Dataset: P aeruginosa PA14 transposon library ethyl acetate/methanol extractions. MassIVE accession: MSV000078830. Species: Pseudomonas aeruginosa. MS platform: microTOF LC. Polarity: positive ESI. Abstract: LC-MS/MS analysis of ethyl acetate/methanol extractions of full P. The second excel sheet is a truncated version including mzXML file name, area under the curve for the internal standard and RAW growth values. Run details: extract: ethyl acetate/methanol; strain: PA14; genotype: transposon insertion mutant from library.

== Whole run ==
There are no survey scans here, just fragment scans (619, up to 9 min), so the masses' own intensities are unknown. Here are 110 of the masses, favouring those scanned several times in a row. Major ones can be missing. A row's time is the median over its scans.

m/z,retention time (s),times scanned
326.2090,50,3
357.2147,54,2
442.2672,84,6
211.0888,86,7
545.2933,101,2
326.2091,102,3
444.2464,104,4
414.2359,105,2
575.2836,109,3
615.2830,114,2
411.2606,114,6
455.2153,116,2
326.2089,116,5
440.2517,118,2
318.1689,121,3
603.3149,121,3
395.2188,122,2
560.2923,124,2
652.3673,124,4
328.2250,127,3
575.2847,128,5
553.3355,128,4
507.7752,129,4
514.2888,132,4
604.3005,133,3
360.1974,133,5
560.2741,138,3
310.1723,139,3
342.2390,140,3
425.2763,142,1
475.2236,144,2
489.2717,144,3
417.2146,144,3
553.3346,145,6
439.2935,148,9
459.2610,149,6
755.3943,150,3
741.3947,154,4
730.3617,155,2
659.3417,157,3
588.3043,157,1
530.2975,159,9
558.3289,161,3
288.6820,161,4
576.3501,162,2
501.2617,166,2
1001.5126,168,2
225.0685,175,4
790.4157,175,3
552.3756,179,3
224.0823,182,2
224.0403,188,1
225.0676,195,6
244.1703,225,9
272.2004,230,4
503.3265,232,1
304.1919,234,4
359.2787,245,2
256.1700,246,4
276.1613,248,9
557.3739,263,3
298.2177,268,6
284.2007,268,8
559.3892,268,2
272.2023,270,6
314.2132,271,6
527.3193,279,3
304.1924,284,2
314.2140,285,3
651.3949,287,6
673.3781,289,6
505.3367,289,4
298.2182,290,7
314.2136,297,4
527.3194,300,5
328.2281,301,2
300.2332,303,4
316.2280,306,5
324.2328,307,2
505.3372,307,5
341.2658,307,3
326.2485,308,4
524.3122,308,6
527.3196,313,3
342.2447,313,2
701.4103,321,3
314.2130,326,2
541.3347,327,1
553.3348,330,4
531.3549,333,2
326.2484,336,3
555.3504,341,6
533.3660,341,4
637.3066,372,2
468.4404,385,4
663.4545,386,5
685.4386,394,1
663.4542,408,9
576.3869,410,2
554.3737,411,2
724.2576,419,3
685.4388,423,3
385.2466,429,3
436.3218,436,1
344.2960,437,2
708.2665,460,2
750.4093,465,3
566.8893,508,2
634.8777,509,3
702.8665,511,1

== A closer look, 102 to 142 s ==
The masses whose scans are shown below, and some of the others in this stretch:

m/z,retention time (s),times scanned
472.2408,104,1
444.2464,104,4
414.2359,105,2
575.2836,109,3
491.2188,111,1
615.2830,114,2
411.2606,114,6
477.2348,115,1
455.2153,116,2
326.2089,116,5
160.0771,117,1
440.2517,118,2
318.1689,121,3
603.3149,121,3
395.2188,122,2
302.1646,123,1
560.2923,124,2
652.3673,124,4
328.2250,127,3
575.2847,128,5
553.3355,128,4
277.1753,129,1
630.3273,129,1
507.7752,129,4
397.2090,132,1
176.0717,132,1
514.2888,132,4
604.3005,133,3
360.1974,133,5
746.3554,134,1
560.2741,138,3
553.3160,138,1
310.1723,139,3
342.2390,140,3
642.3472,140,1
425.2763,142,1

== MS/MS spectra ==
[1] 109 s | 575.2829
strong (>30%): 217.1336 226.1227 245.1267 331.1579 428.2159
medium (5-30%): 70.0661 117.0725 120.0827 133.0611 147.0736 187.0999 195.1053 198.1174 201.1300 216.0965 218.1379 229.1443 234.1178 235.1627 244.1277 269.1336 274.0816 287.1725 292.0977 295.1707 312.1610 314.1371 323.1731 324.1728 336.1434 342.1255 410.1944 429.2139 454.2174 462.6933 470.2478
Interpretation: [M+H]+ of C27H38N6O8; probably NC(=O)CCC(NC(=O)C1CCCN1C(=O)C1CCCN1C(=O)C(N)Cc1ccccc1)C(=O)NC(CO)C(=O)O or a near isomer. Class: Polypeptides.
Peak formulas, by exact mass: 70.0661: C4H8N+; 133.0611: C4H9N2O3+; 217.1336: C13H17N2O+; 226.1227: C15H16NO+; 234.1178: C7H16N5O4+; 235.1627: C10H23N2O4+; 274.0816: C13H12N3O4+; 292.0977: C18H14NO3+; 312.1610: C19H22NO3+; 342.1255: C14H20N3O7+; 470.2478: C22H36N3O8+

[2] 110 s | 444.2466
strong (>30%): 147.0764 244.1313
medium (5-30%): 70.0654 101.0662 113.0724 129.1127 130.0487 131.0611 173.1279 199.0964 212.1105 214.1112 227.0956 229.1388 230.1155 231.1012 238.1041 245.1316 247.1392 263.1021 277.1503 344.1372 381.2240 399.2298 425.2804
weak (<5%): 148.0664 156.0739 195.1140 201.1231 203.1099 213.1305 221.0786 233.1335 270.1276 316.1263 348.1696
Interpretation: C19H34N5O7+; most likely C19H33N5O7 as [M+H]+. No structure assigned. A better scan would help confirm this.
Peak formulas, by exact mass: 70.0654: C4H8N+; 113.0724: C5H9N2O+; 129.1127: C5H13N4+; 130.0487: C5H8NO3+; 131.0611: C8H7N2+; 147.0764: C5H11N2O3+; 173.1279: C8H17N2O2+; 195.1140: C10H15N2O2+; 201.1231: C9H17N2O3+; 231.1012: C14H15O3+; 238.1041: C7H16N3O6+; 247.1392: C9H19N4O4+; 270.1276: C8H20N3O7+; 277.1503: C10H21N4O5+; 348.1696: C16H22N5O4+

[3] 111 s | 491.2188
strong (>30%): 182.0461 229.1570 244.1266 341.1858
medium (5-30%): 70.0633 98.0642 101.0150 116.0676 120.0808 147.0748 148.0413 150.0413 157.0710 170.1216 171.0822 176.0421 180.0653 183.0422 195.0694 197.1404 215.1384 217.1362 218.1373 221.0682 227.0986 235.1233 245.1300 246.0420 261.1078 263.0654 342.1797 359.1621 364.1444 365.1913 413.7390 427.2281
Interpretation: C20H35N4O8S+; most likely C20H34N4O8S as [M+H]+. No structure assigned. Class: Polypeptides. A better scan would help confirm this.
Peak formulas, by exact mass: 70.0633: C4H8N+; 120.0808: C8H10N+; 147.0748: C5H11N2O3+; 150.0413: C4H8NO5+; 157.0710: C5H9N4O2+; 180.0653: C9H10NO3+; 197.1404: C9H17N4O+; 215.1384: C10H19N2O3+; 217.1362: C10H21N2OS+; 218.1373: C10H20NO4+; 244.1266: C10H18N3O4+; 342.1797: C19H24N3O3+; 364.1444: C15H26NO7S+

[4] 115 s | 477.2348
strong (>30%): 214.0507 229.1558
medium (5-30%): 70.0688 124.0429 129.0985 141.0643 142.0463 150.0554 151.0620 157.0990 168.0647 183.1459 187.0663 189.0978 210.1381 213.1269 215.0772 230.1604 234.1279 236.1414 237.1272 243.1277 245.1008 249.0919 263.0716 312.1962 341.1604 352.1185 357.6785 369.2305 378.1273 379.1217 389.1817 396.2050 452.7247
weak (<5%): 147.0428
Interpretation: Ion formula probably C20H37N4O7S+. A better scan would help confirm this.
Peak formulas, by exact mass: 124.0429: C3H10NO2S+; 141.0643: C6H9N2O2+; 150.0554: C8H8NO2+; 157.0990: C7H13N2O2+; 168.0647: C8H10NO3+; 189.0978: C6H13N4O3+; 213.1269: C15H17O+; 215.0772: C7H11N4O4+; 229.1558: C11H21N2O3+; 263.0716: C9H15N2O5S+; 389.1817: C16H29N4O5S+ loss of C4H8O2

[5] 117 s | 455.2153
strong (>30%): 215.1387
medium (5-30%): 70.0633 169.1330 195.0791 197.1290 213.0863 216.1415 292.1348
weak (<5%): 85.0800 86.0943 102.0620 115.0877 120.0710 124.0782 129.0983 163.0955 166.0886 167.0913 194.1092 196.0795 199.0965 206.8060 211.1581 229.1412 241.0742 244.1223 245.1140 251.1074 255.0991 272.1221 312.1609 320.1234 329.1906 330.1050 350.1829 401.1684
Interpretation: C20H31N4O8+; most likely C20H30N4O8 as [M+H]+. No structure assigned. Class: Polypeptides. A better scan would help confirm this.
Peak formulas, by exact mass: 70.0633: C4H8N+; 169.1330: C9H17N2O+; 197.1290: C10H17N2O2+; 213.0863: C9H13N2O4+; 215.1387: C10H19N2O3+; 245.1140: C10H17N2O5+; 292.1348: C19H18NO2+
Candidates for C20H30N4O8 [M+H]+, with the chance of each: 0.20 CC(C)C(NC(=O)C1CCCN1C(=O)C(CCC(=O)O)NC(=O)C1CCC(=O)N1)C(=O)O (in silico); 0.80 something else

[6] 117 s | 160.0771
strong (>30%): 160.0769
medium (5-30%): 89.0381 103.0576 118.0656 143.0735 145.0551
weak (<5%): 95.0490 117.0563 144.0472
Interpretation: C10H10NO+; most likely C10H9NO as [M+H]+. No structure assigned.
Peak formulas, by exact mass: 89.0381: C7H5+ loss of C3H5NO; 95.0490: C6H7O+ loss of C4H3N; 118.0656: C8H8N+ loss of C2H2O; 160.0769: C10H10NO+ (precursor)
Candidates for C10H9NO [M+H]+, with the chance of each: 0.09 N-Acetylindole, CC(=O)n1ccc2ccccc21; 0.06 1-methyl-1,7-dihydroquinolin-7-one, Cn1cccc2ccc(=O)cc1-2; 0.85 something else

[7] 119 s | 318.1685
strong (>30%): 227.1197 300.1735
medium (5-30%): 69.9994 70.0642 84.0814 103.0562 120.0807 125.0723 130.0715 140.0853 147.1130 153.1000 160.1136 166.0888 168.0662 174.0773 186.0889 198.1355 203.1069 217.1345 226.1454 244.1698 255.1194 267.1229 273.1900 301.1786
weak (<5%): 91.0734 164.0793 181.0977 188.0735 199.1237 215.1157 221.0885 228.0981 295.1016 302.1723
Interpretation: Ion formula probably C18H24NO4+. A better scan would help confirm this. Some main peaks are unassigned, so the spectrum may be mixed.

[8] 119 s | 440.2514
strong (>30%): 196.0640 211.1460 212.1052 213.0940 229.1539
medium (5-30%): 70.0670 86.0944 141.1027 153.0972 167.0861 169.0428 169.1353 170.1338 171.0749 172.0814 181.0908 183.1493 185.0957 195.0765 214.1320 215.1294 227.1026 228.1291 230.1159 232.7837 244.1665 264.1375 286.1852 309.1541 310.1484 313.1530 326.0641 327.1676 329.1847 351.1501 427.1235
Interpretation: C20H34N5O6+; most likely C20H33N5O6 as [M+H]+. No structure assigned. A better scan would help confirm this.
Peak formulas, by exact mass: 70.0670: C4H8N+; 141.1027: C7H13N2O+; 167.0861: C13H11+; 169.1353: C9H17N2O+; 172.0814: C5H10N5O2+; 183.1493: C10H19N2O+; 185.0957: C13H13O+; 195.0765: C9H11N2O3+; 227.1026: C10H15N2O4+; 228.1291: C5H18N5O5+; 229.1539: C11H21N2O3+; 244.1665: C11H22N3O3+; 264.1375: C18H18NO+; 286.1852: C12H24N5O3+; 309.1541: C14H21N4O4+; 310.1484: C13H20N5O4+
Candidates for C20H33N5O6 [M+H]+, with the chance of each: 0.06 CCC(C)C(N)C(=O)N1CCCC1C(=O)NC(CC(N)=O)C(=O)N1CCCC1C(=O)O (in silico); 0.05 CC(C)CC(N)C(=O)N1CCCC1C(=O)NC(CC(N)=O)C(=O)N1CCCC1C(=O)O (in silico); 0.89 something else

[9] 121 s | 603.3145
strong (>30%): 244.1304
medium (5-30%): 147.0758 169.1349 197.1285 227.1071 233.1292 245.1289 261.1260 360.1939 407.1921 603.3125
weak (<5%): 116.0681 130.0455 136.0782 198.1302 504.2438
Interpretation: [M+H]+ of C29H42N6O8; probably CC(C)C(N)C(=O)N1CCCC1C(=O)NC(Cc1ccc(O)cc1)C(=O)N1CCCC1C(=O)NC(CCC(N)=O)C(=O)O or a near isomer. Class: Polypeptides.
Peak formulas, by exact mass: 147.0758: C5H11N2O3+; 169.1349: C9H17N2O+; 197.1285: C10H17N2O2+; 233.1292: C13H17N2O2+; 245.1289: C14H17N2O2+; 504.2438: C24H34N5O7+ loss of C5H9NO; 603.3125: C29H43N6O8+ (precursor)

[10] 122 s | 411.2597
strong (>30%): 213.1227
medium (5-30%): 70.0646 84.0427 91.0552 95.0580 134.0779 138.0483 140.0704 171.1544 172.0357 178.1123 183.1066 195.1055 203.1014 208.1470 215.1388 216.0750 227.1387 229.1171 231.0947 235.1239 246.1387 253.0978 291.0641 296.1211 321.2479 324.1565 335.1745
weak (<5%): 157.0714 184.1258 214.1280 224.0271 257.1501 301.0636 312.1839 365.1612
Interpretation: C20H35N4O5+; most likely C20H34N4O5 as [M+H]+. No structure assigned. A better scan would help confirm this.
Peak formulas, by exact mass: 70.0646: C4H8N+; 91.0552: C7H7+; 140.0704: C7H10NO2+; 157.0714: C5H9N4O2+; 172.0357: C5H6N3O4+; 183.1066: C4H15N4O4+; 203.1014: C8H15N2O4+; 213.1227: C10H17N2O3+; 215.1388: C10H19N2O3+; 216.0750: C11H10N3O2+; 227.1387: C11H19N2O3+; 229.1171: C10H17N2O4+; 257.1501: C12H21N2O4+; 296.1211: C13H18N3O5+; 324.1565: C15H22N3O5+ loss of C5H13N
Candidates for C20H34N4O5 [M+H]+, with the chance of each: 0.35 CC(C)C(N)C(=O)NC(C(=O)N1CCCC1C(=O)N1CCCC1C(=O)O)C(C)C; 0.05 CC(C)C(N)C(=O)N1CCCC1C(=O)OC(=O)C1CCCN1C(=O)C(N)C(C)C; 0.60 something else

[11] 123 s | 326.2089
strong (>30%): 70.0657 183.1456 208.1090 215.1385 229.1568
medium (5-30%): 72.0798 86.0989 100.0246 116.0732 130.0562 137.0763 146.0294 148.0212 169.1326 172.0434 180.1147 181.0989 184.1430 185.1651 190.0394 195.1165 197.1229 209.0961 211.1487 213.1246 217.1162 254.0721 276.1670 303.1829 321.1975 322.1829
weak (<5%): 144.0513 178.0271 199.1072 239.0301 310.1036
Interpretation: Ion formula probably C16H28N3O4+.
Peak formulas, by exact mass: 70.0657: C4H8N+; 72.0798: C4H10N+; 169.1326: C9H17N2O+; 181.0989: C9H13N2O2+; 184.1430: C9H18N3O+; 185.1651: C10H21N2O+; 195.1165: C15H15+; 199.1072: C9H15N2O3+; 208.1090: C10H14N3O2+; 213.1246: C10H17N2O3+; 215.1385: C10H19N2O3+; 217.1162: C9H17N2O4+
Candidates for C16H27N3O4 [M+H]+, with the chance of each: 0.15 Pro-Ile-Pro, CCC(C)C(NC(=O)C1CCCN1)C(=O)N1CCCC1C(=O)O; 0.10 Ile-Pro-Pro, CCC(C)C(N)C(=O)N1CCCC1C(=O)N1CCCC1C(=O)O; 0.09 Pro-Pro-Ile, CCC(C)C(NC(=O)C1CCCN1C(=O)C1CCCN1)C(=O)O; 0.06 Pro-Leu-Pro, CC(C)CC(NC(=O)C1CCCN1)C(=O)N1CCCC1C(=O)O; 0.03 CC(C)C(NC(=O)C1CCN(C(=O)C2CCCN2)CC1)C(=O)O; 0.57 something else

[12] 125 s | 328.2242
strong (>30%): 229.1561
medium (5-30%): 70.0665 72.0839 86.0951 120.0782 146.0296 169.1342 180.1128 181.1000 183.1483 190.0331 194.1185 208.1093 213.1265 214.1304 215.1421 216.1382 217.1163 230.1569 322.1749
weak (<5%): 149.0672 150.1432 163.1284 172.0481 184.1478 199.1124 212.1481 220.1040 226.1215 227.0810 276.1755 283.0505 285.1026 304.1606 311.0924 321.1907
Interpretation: C16H30N3O4+; most likely C16H29N3O4 as [M+H]+. No structure assigned.
Peak formulas, by exact mass: 70.0665: C4H8N+; 86.0951: C5H12N+; 169.1342: C9H17N2O+; 180.1128: C9H14N3O+; 181.1000: C14H13+; 183.1483: C10H19N2O+; 194.1185: C11H16NO2+; 213.1265: C15H17O+; 215.1421: C15H19O+; 216.1382: C14H18NO+; 217.1163: C9H17N2O4+; 229.1561: C11H21N2O3+ loss of C5H9NO
Candidates for C16H29N3O4 [M+H]+, with the chance of each: 0.14 Diprotin B, CC(C)CC(NC(=O)C1CCCN1C(=O)C(N)C(C)C)C(=O)O; 0.10 CCC(C)C(NC(=O)C1CCCN1C(=O)C(N)C(C)C)C(=O)O; 0.76 something else

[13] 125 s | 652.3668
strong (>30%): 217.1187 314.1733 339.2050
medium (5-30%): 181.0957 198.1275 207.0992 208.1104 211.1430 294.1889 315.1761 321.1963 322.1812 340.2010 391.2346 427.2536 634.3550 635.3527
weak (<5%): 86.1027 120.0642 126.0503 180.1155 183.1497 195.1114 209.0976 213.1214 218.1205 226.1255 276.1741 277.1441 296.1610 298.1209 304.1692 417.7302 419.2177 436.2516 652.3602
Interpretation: C30H50N7O9+; most likely C30H49N7O9 as [M+H]+. No structure assigned. Class: Polypeptides.
Peak formulas, by exact mass: 183.1497: C10H19N2O+; 198.1275: C14H16N+; 211.1430: C11H19N2O2+; 321.1963: C21H25N2O+; 634.3550: C30H48N7O8+ loss of H2O; 652.3602: C30H50N7O9+ (precursor)
Candidates for C30H49N7O9 [M+H]+, with the chance of each: 0.13 CC(C)CC(NC(=O)C1CCCN1C(=O)C(N)CCC(N)=O)C(=O)N1CCCC1C(=O)N1CCCC1C(=O)NC(C(=O)O)C(C)O (in silico); 0.87 something else

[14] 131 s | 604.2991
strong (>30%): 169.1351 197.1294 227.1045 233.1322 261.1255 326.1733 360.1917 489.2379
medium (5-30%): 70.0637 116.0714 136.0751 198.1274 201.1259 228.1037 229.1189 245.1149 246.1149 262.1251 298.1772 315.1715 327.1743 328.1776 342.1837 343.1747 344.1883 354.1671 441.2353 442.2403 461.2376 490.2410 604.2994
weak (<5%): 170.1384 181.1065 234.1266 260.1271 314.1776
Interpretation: Ion formula probably C29H42N5O9+. A better scan would help confirm this.
Peak formulas, by exact mass: 70.0637: C4H8N+; 116.0714: C5H10NO2+; 136.0751: C8H10NO+; 169.1351: C9H17N2O+; 197.1294: C10H17N2O2+; 198.1274: C14H16N+; 228.1037: C14H14NO2+; 229.1189: C10H17N2O4+; 233.1322: C18H17+; 234.1266: C17H16N+; 262.1251: C18H16NO+; 461.2376: C23H33N4O6+; 489.2379: C24H33N4O7+; 604.2994: C29H42N5O9+ (precursor)
Candidates for C29H41N5O9 [M+H]+, with the chance of each: 0.25 beta-casochemotide-1, CC(C)C(NC(=O)C1CCCN1C(=O)C(N)Cc1ccc(O)cc1)C(=O)NC(CCC(=O)O)C(=O)N1CCCC1C(=O)O; 0.03 CC(C)C(NC(=O)C1CCCN1)C(=O)NC(Cc1ccc(O)cc1)C(=O)NC(CCC(=O)O)C(=O)N1CCCC1C(=O)O (in silico); 0.72 something else

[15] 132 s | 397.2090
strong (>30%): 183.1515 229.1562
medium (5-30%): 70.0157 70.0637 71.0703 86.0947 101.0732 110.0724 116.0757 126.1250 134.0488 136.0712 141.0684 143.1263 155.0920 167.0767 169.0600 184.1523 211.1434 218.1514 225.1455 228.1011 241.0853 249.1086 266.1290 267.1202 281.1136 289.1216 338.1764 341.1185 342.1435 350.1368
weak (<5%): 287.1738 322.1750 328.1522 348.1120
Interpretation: Ion formula probably C18H29N4O6+. This ion alone may not settle the call.
Peak formulas, by exact mass: 70.0637: C4H8N+; 86.0947: C5H12N+; 110.0724: C5H8N3+; 136.0712: C3H10N3O3+; 141.0684: C11H9+; 155.0920: C6H11N4O+; 169.0600: C7H9N2O3+; 211.1434: C11H19N2O2+; 225.1455: C8H21N2O5+; 241.0853: C15H13O3+; 249.1086: C9H17N2O6+; 266.1290: C16H16N3O+; 267.1202: C14H19O5+; 281.1136: C13H17N2O5+; 289.1216: C15H17N2O4+; 322.1750: C16H24N3O4+ loss of C2H5NO2; 328.1522: C14H22N3O6+ loss of C4H7N

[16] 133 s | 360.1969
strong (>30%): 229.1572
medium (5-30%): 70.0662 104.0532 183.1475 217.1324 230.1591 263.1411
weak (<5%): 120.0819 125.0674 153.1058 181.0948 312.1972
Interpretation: Ion formula probably C16H30N3O4S+. A better scan would help confirm this.
Peak formulas, by exact mass: 70.0662: C4H8N+; 104.0532: C4H10NS+; 183.1475: C10H19N2O+; 217.1324: C13H17N2O+
Candidates for C16H29N3O4S [M+H]+, with the chance of each: 0.18 Met-Pro-Ile, CCC(C)C(NC(=O)C1CCCN1C(=O)C(N)CCSC)C(=O)O; 0.06 Met-Pro-Leu, CSCCC(N)C(=O)N1CCCC1C(=O)NC(CC(C)C)C(=O)O; 0.76 something else

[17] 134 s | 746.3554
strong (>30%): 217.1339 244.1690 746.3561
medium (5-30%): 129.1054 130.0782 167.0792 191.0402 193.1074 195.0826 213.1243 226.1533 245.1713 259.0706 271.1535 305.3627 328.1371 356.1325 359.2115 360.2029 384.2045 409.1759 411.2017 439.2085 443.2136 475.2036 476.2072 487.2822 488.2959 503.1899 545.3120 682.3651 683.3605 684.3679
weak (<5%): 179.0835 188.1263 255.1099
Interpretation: C35H52N7O9S+; most likely C35H51N7O9S as [M+H]+. No structure assigned. Class: Polypeptides.
Peak formulas, by exact mass: 213.1243: C10H17N2O3+; 217.1339: C13H17N2O+; 244.1690: C16H22NO+; 746.3561: C35H52N7O9S+ (precursor)
Candidates for C35H51N7O9S [M+H]+, with the chance of each: 0.19 CS(=O)CCC(NC(=O)C1CCC(=O)N1)C(=O)N1CCCC1C(=O)NC(Cc1ccccc1)C(=O)N1CCCC1C(=O)NC(CCCCN)C(=O)O (in silico); 0.81 something else

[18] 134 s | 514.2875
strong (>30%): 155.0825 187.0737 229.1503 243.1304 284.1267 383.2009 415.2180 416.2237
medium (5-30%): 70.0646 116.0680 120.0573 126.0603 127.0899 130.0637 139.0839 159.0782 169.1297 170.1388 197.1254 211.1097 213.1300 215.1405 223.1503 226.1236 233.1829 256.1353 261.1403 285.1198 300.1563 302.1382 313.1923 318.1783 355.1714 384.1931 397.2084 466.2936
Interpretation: C23H40N5O8+; most likely C23H39N5O8 as [M+H]+. No structure assigned. A better scan would help confirm this.
Peak formulas, by exact mass: 70.0646: C4H8N+; 130.0637: C9H8N+; 155.0825: C7H11N2O2+; 170.1388: C7H16N5+; 197.1254: C5H17N4O4+; 223.1503: C17H19+; 226.1236: C15H16NO+; 243.1304: C6H19N4O6+; 256.1353: C16H18NO2+; 261.1403: C18H17N2+; 284.1267: C12H18N3O5+; 285.1198: C11H17N4O5+; 300.1563: C13H22N3O5+; 302.1382: C12H20N3O6+; 355.1714: C18H27O7+; 384.1931: C21H26N3O4+; 397.2084: C18H29N4O6+; 415.2180: C18H31N4O7+ loss of C5H9NO

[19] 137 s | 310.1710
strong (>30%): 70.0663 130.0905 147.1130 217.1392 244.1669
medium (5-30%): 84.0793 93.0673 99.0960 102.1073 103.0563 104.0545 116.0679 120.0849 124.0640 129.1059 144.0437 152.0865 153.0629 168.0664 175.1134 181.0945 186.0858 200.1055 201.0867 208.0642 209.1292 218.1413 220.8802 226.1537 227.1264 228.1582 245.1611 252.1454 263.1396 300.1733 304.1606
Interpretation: Ion formula probably C19H21FN3+. A better scan would help confirm this. Some main peaks are unassigned, so the spectrum may be mixed.

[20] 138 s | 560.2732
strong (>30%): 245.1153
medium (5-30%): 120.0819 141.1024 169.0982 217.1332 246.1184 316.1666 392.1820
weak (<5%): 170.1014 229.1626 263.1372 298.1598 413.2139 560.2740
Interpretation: [M+H]+ of C27H37N5O8; probably CC(N)C(=O)N1CCCC1C(=O)NC(Cc1ccccc1)C(=O)N1CCCC1C(=O)NC(CCC(=O)O)C(=O)O or a near isomer. Class: Polypeptides.
Peak formulas, by exact mass: 120.0819: C8H10N+; 141.1024: C7H13N2O+; 169.0982: C8H13N2O2+; 217.1332: C13H17N2O+; 560.2740: C27H38N5O8+ (precursor)

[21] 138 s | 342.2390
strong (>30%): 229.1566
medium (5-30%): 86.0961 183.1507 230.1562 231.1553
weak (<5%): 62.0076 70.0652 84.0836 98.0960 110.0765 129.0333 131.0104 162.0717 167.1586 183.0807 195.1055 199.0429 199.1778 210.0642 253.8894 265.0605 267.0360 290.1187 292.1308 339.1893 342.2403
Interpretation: [M+H]+ of C17H31N3O4; probably diprotin A, CCC(C)C(N)C(=O)N1CCCC1C(=O)NC(C(=O)O)C(C)CC or a near isomer.
Peak formulas, by exact mass: 70.0652: C4H8N+; 86.0961: C5H12N+; 183.1507: C10H19N2O+; 230.1562: C15H20NO+; 342.2403: C17H32N3O4+ (precursor)
Candidates for C17H31N3O4 [M+H]+, with the chance of each: 0.38 diprotin A, CCC(C)C(N)C(=O)N1CCCC1C(=O)NC(C(=O)O)C(C)CC; 0.06 Ile-Pro-Leu, CCC(C)C(N)C(=O)N1CCCC1C(=O)NC(CC(C)C)C(=O)O; 0.05 Leu-Pro-Ile, CCC(C)C(NC(=O)C1CCCN1C(=O)C(N)CC(C)C)C(=O)O; 0.51 something else

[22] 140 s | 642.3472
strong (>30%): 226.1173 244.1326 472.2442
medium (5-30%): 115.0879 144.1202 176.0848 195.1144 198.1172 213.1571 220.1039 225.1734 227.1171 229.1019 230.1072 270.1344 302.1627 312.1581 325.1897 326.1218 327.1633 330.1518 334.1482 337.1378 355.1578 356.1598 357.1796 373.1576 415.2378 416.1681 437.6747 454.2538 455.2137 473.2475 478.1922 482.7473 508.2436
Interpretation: Ion formula probably C28H48N7O10+. A better scan would help confirm this.
Peak formulas, by exact mass: 115.0879: C5H11N2O+; 195.1144: C10H15N2O2+; 220.1039: C6H14N5O4+; 225.1734: C11H21N4O+; 226.1173: C10H16N3O3+; 227.1171: C14H15N2O+; 356.1598: C14H22N5O6+; 416.1681: C17H26N3O9+; 478.1922: C16H28N7O10+; 508.2436: C23H34N5O8+

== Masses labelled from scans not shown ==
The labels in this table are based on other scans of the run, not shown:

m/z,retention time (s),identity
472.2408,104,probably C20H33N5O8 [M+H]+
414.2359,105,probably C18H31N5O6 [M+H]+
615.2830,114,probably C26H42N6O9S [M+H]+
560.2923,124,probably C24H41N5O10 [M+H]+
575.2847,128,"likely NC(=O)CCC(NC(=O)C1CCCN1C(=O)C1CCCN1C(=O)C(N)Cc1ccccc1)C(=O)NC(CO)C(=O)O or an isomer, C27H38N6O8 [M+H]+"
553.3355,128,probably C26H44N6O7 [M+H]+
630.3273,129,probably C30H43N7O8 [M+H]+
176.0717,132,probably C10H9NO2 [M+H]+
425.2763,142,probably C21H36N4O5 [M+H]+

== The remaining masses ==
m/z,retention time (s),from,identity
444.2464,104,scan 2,probably C19H33N5O7 [M+H]+
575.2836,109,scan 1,"likely NC(=O)CCC(NC(=O)C1CCCN1C(=O)C1CCCN1C(=O)C(N)Cc1ccccc1)C(=O)NC(CO)C(=O)O or an isomer, C27H38N6O8 [M+H]+"
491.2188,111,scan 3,probably C20H34N4O8S [M+H]+
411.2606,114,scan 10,probably C20H34N4O5 [M+H]+
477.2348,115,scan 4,tentatively C20H37N4O7S+
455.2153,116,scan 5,probably C20H30N4O8 [M+H]+
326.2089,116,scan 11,tentatively C16H28N3O4+
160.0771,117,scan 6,probably C10H9NO [M+H]+
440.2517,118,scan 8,probably C20H33N5O6 [M+H]+
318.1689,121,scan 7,tentatively C18H24NO4+ (the spectrum may be mixed)
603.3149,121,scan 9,"likely CC(C)C(N)C(=O)N1CCCC1C(=O)NC(Cc1ccc(O)cc1)C(=O)N1CCCC1C(=O)NC(CCC(N)=O)C(=O)O or an isomer, C29H42N6O8 [M+H]+"
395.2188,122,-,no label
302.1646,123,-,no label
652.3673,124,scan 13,probably C30H49N7O9 [M+H]+
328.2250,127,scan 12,probably C16H29N3O4 [M+H]+
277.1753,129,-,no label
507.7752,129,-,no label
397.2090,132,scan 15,tentatively C18H29N4O6+
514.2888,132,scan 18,probably C23H39N5O8 [M+H]+
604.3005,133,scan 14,tentatively C29H42N5O9+
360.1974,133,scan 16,tentatively C16H30N3O4S+
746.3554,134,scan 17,probably C35H51N7O9S [M+H]+
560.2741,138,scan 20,"likely CC(N)C(=O)N1CCCC1C(=O)NC(Cc1ccccc1)C(=O)N1CCCC1C(=O)NC(CCC(=O)O)C(=O)O or an isomer, C27H37N5O8 [M+H]+"
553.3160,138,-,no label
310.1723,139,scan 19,tentatively C19H21FN3+ (the spectrum may be mixed)
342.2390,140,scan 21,"likely diprotin A or an isomer, C17H31N3O4 [M+H]+"
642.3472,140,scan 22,tentatively C28H48N7O10+